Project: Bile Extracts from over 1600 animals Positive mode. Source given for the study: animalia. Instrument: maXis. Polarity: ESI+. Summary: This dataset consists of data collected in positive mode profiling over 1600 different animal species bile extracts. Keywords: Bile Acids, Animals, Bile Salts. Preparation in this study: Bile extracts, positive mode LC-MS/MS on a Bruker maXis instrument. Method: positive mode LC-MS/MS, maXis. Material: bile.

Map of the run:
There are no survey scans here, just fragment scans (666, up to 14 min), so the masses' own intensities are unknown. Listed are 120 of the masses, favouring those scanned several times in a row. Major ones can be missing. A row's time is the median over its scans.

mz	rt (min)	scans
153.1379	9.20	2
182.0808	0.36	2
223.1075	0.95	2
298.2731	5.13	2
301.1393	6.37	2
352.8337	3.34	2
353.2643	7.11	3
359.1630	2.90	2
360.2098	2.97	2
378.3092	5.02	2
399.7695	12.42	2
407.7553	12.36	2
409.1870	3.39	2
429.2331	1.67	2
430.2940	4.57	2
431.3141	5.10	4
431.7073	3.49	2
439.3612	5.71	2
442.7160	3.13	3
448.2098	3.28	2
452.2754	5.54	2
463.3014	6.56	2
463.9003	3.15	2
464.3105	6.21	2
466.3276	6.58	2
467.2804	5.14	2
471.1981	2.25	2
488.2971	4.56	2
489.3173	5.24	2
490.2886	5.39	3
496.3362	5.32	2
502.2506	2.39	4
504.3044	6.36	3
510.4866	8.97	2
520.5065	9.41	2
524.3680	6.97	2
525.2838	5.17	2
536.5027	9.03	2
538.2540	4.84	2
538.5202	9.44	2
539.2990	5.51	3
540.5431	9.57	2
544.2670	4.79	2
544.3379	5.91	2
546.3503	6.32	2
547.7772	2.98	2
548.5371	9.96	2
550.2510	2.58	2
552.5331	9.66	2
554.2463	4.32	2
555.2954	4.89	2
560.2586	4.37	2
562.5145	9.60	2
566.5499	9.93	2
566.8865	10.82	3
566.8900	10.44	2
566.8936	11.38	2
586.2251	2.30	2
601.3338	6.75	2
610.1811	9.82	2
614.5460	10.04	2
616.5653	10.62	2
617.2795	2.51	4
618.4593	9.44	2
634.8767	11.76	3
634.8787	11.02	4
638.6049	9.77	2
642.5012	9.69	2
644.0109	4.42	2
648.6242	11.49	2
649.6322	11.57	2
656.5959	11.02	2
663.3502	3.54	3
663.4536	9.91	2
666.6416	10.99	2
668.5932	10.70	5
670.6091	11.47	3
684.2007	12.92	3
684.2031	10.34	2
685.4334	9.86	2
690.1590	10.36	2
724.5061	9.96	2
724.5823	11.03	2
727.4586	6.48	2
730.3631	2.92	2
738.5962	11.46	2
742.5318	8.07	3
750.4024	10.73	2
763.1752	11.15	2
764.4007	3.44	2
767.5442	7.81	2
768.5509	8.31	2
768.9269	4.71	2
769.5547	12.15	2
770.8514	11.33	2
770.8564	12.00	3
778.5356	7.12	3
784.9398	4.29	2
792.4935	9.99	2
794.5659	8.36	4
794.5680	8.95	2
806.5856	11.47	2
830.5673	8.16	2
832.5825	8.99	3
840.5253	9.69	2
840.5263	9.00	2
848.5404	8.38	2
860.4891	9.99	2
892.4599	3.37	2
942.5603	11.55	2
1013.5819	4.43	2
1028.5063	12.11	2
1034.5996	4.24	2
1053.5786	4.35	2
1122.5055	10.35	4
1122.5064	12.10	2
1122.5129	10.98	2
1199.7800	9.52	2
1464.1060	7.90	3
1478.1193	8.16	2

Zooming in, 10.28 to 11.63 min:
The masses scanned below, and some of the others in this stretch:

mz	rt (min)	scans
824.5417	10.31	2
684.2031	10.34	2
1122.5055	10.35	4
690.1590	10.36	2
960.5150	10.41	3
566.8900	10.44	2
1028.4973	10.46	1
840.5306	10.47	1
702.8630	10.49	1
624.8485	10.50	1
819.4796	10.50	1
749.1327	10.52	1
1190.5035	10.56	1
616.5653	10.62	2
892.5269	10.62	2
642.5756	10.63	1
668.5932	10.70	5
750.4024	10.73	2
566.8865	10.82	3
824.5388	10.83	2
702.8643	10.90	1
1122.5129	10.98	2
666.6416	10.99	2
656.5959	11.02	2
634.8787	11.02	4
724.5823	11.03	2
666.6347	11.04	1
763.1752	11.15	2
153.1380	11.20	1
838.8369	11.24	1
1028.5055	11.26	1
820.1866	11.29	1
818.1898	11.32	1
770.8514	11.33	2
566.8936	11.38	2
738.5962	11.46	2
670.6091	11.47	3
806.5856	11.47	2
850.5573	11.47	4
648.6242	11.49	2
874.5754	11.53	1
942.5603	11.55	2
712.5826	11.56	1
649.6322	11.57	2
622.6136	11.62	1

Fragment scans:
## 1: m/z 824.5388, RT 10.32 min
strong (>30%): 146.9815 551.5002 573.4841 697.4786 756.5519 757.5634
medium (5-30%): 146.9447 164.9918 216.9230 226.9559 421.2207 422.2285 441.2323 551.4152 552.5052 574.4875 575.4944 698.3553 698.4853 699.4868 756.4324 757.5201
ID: Best ion formula, uncertain: C45H79NO10P+. A better scan would help confirm this.
Peak assignments:
- 551.5002: C35H67O4+
- 573.4841: C37H65O4+
- 697.4786: C39H70O8P+

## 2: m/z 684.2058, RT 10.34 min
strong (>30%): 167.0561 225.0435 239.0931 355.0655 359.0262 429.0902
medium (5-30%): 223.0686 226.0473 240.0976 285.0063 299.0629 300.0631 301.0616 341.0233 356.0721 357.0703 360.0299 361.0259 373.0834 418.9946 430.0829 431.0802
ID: Reads as siloxane background ion.

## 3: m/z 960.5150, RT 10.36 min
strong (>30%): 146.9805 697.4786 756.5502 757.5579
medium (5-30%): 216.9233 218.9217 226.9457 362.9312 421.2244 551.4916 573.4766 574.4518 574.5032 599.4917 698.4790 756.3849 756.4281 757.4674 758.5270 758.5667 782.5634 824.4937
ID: Best ion formula, uncertain: C47H78NO19+.
Peak assignments:
- 574.5032: C33H68NO6+
- 697.4786: C46H65O5+
- 757.4674: C40H69O13+
- 824.4937: C40H74NO16+

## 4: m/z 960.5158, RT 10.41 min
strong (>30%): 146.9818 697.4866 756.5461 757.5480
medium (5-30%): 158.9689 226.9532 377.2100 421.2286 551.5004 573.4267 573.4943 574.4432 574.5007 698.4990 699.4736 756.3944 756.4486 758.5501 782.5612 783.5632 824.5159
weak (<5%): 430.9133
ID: Best ion formula, uncertain: C47H78NO19+. A better scan would help confirm this.
Peak assignments:
- 377.2100: C25H29O3+
- 551.5004: C35H67O4+
- 574.4432: C35H60NO5+
- 697.4866: C39H69O10+
- 756.3944: C34H62NO17+
- 756.4486: C39H66NO13+
- 824.5159: C44H74NO13+

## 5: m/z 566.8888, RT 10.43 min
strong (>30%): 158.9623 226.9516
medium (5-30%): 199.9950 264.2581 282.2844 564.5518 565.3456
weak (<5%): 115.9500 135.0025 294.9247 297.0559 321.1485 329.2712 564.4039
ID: Reads as salt cluster ion.

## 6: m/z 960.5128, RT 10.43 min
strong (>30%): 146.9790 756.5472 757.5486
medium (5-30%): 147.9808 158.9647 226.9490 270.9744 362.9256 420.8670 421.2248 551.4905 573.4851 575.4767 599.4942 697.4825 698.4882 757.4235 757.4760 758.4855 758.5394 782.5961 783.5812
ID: Best ion formula, uncertain: C47H78NO19+. A better scan would help confirm this.
Peak assignments:
- 573.4851: C37H65O4+
- 575.4767: C40H63O2+
- 757.4235: C35H65O17+
- 757.4760: C40H69O13+

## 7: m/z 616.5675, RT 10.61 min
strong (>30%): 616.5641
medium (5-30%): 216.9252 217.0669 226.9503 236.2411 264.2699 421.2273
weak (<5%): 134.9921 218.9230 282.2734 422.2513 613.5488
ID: Best ion formula, uncertain: C40H74NO3+.

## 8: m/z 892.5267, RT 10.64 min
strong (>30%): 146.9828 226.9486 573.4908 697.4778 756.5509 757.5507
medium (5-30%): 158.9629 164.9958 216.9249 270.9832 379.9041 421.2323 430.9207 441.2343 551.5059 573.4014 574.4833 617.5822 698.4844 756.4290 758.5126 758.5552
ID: Best ion formula, uncertain: C46H80NNaO12P+. This ion alone may not settle the call.
Peak assignments:
- 146.9828: C4H4O4P+
- 574.4833: C36H64NO4+

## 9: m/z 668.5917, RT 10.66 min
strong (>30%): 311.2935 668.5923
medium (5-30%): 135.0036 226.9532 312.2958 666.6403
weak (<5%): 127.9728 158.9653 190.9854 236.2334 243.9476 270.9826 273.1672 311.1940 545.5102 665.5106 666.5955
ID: Best ion formula, uncertain: C44H78NO3+. A better scan would help confirm this.

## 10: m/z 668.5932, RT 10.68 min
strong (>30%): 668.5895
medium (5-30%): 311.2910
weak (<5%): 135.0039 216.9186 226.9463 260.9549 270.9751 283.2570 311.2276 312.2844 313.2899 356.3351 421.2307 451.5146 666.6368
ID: Best ion formula, uncertain: C44H78NO3+. A better scan would help confirm this.
Peak assignments:
- 311.2910: C20H39O2+
- 668.5895: precursor

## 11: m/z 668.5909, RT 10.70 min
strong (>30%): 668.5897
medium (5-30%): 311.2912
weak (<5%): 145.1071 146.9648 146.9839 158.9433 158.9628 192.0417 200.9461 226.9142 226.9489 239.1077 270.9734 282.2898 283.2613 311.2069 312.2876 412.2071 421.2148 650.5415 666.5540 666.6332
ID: Tentatively the lipid Cer 44:6;O2 (C44H77NO3, [M+H]+). A better scan would help confirm this.
Peak assignments:
- 283.2613: C18H35O2+
- 311.2912: C20H39O2+
- 312.2876: C19H38NO2+
- 668.5897: precursor

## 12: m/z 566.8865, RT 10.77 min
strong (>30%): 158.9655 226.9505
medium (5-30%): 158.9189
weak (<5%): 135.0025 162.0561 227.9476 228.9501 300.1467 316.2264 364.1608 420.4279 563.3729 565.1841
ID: Reads as salt cluster ion.

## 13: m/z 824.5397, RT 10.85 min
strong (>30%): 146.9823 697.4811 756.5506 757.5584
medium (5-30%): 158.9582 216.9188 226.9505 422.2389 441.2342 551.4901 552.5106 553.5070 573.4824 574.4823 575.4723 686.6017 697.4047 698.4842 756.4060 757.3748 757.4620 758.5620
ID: Best ion formula, uncertain: C43H80NNaO10P+. This ion alone may not settle the call.
Peak assignments:
- 697.4047: C35H63NaO10P+

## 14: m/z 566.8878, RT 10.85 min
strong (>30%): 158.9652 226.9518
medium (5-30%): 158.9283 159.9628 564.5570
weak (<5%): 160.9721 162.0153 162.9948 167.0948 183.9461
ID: Reads as salt cluster ion.

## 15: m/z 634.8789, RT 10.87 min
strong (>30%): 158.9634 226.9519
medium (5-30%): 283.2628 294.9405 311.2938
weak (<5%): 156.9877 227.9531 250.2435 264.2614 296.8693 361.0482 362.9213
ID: Reads as salt cluster ion.

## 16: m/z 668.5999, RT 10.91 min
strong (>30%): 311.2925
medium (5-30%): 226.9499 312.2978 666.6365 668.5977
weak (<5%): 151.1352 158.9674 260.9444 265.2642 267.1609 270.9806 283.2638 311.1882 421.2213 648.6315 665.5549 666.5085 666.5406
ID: Reads as inorganic or metal-containing ion. A better scan would help confirm this.

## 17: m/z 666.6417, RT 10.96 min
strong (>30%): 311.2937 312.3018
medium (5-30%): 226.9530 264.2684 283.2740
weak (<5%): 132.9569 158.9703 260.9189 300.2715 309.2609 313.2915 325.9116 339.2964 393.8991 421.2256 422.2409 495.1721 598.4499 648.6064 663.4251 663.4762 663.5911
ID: [M]+ of C42H84NO4; a weak lead is dimethylbis[2-(octadecanoyloxy)ethyl]azanium, CCCCCCCCCCCCCCCCCC(=O)OCC[N+](C)(C)CCOC(=O)CCCCCCCCCCCCCCCCC or something close to it.
Peak assignments:
- 264.2684: C18H34N+
- 311.2937: C20H39O2+

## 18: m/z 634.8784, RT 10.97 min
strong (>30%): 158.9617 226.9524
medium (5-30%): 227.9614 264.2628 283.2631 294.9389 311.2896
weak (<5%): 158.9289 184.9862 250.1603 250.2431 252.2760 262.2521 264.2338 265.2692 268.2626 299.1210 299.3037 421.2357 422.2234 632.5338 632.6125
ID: Reads as salt cluster ion.

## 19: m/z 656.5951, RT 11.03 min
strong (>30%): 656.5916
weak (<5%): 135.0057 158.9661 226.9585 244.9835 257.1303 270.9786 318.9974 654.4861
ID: Best ion formula, uncertain: C41H79NNaO3+. This ion alone may not settle the call.

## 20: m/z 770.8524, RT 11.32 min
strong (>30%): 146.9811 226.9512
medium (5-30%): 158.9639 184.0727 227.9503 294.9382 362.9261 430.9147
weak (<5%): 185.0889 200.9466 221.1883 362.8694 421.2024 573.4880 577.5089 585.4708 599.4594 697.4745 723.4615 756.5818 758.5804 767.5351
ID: Reads as salt cluster ion. A better scan would help confirm this.

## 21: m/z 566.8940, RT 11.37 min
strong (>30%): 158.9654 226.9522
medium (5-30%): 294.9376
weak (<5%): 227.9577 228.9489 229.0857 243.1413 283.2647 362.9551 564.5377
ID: Reads as inorganic or metal-containing ion.

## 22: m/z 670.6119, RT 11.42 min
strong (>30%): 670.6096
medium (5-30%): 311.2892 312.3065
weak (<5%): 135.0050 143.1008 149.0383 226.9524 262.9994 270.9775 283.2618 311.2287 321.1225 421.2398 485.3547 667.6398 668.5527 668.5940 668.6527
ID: Best ion formula, uncertain: C44H80NO3+. A better scan would help confirm this.

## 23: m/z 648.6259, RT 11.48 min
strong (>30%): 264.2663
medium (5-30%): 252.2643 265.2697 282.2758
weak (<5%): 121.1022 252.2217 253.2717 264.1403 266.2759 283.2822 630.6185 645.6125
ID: [M+H]+ of Cer 18:1;O2/24:1, C42H81NO3 (rule-based lipid annotation).
Peak assignments:
- 264.2663: C18H34N+
- 282.2758: C18H36NO+

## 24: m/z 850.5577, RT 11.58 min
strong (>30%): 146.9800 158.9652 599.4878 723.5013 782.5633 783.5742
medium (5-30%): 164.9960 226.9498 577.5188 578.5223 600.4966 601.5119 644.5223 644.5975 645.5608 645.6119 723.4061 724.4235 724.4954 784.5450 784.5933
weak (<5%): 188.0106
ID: Best ion formula, uncertain: C45H82NNaO10P+. This ion alone may not settle the call.
Peak assignments:
- 146.9800: C2H5NaO4P+
- 645.5608: C38H77O7+

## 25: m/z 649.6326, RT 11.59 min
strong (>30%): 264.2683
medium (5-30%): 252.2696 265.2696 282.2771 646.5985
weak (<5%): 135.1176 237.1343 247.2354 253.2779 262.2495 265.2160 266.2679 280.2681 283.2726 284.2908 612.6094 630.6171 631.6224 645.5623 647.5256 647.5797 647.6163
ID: Probably Cer 42:2;O2, C42H81NO3, as [M+H]+. What was isolated is the M+1 isotope of that ion.

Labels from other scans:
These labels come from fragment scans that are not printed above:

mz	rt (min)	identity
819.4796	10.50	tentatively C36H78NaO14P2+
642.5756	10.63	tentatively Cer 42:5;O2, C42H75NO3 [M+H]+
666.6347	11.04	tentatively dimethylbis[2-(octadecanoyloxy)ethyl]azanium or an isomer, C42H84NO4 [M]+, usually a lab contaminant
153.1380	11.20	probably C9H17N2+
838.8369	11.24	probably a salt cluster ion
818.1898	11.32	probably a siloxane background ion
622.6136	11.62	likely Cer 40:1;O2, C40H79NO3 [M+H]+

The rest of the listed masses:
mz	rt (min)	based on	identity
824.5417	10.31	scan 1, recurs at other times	tentatively C45H79NO10P+ (perhaps background, or a peak's tail)
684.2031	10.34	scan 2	probably a siloxane background ion
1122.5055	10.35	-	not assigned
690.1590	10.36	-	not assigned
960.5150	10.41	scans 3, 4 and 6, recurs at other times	tentatively C47H78NO19+ (perhaps background, or a peak's tail)
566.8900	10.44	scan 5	probably a salt cluster ion
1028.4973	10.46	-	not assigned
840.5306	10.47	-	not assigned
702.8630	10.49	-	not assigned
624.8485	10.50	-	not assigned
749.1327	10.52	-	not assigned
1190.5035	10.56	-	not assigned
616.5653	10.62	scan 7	tentatively C40H74NO3+
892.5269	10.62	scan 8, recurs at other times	tentatively C46H80NNaO12P+ (perhaps background, or a peak's tail)
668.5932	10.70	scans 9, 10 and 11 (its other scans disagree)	tentatively Cer 44:6;O2, C44H77NO3 [M+H]+
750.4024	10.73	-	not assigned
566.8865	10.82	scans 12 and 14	probably a salt cluster ion
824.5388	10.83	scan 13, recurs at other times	tentatively C43H80NNaO10P+ (perhaps background, or a peak's tail)
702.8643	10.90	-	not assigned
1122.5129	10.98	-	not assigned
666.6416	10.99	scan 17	tentatively dimethylbis[2-(octadecanoyloxy)ethyl]azanium or an isomer, C42H84NO4 [M]+, usually a lab contaminant
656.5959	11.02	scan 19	tentatively C41H79NNaO3+
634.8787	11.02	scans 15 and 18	probably a salt cluster ion
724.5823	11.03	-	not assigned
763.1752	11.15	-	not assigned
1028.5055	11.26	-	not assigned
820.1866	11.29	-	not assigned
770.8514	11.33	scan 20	probably a salt cluster ion
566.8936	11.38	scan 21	probably an inorganic or metal-containing ion
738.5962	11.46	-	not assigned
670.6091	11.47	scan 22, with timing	tentatively C44H80NO3+, though it may just be [M+Na]+ of the molecule that gives 648.6242 (Cer 18:1;O2/24:1)
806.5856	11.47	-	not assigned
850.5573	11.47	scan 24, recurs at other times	tentatively C45H82NNaO10P+ (perhaps background, or a peak's tail)
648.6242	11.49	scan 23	Cer 18:1;O2/24:1, C42H81NO3 [M+H]+
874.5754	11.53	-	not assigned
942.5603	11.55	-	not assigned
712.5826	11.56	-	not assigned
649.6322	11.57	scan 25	perhaps an isotope peak of C42H82NO3+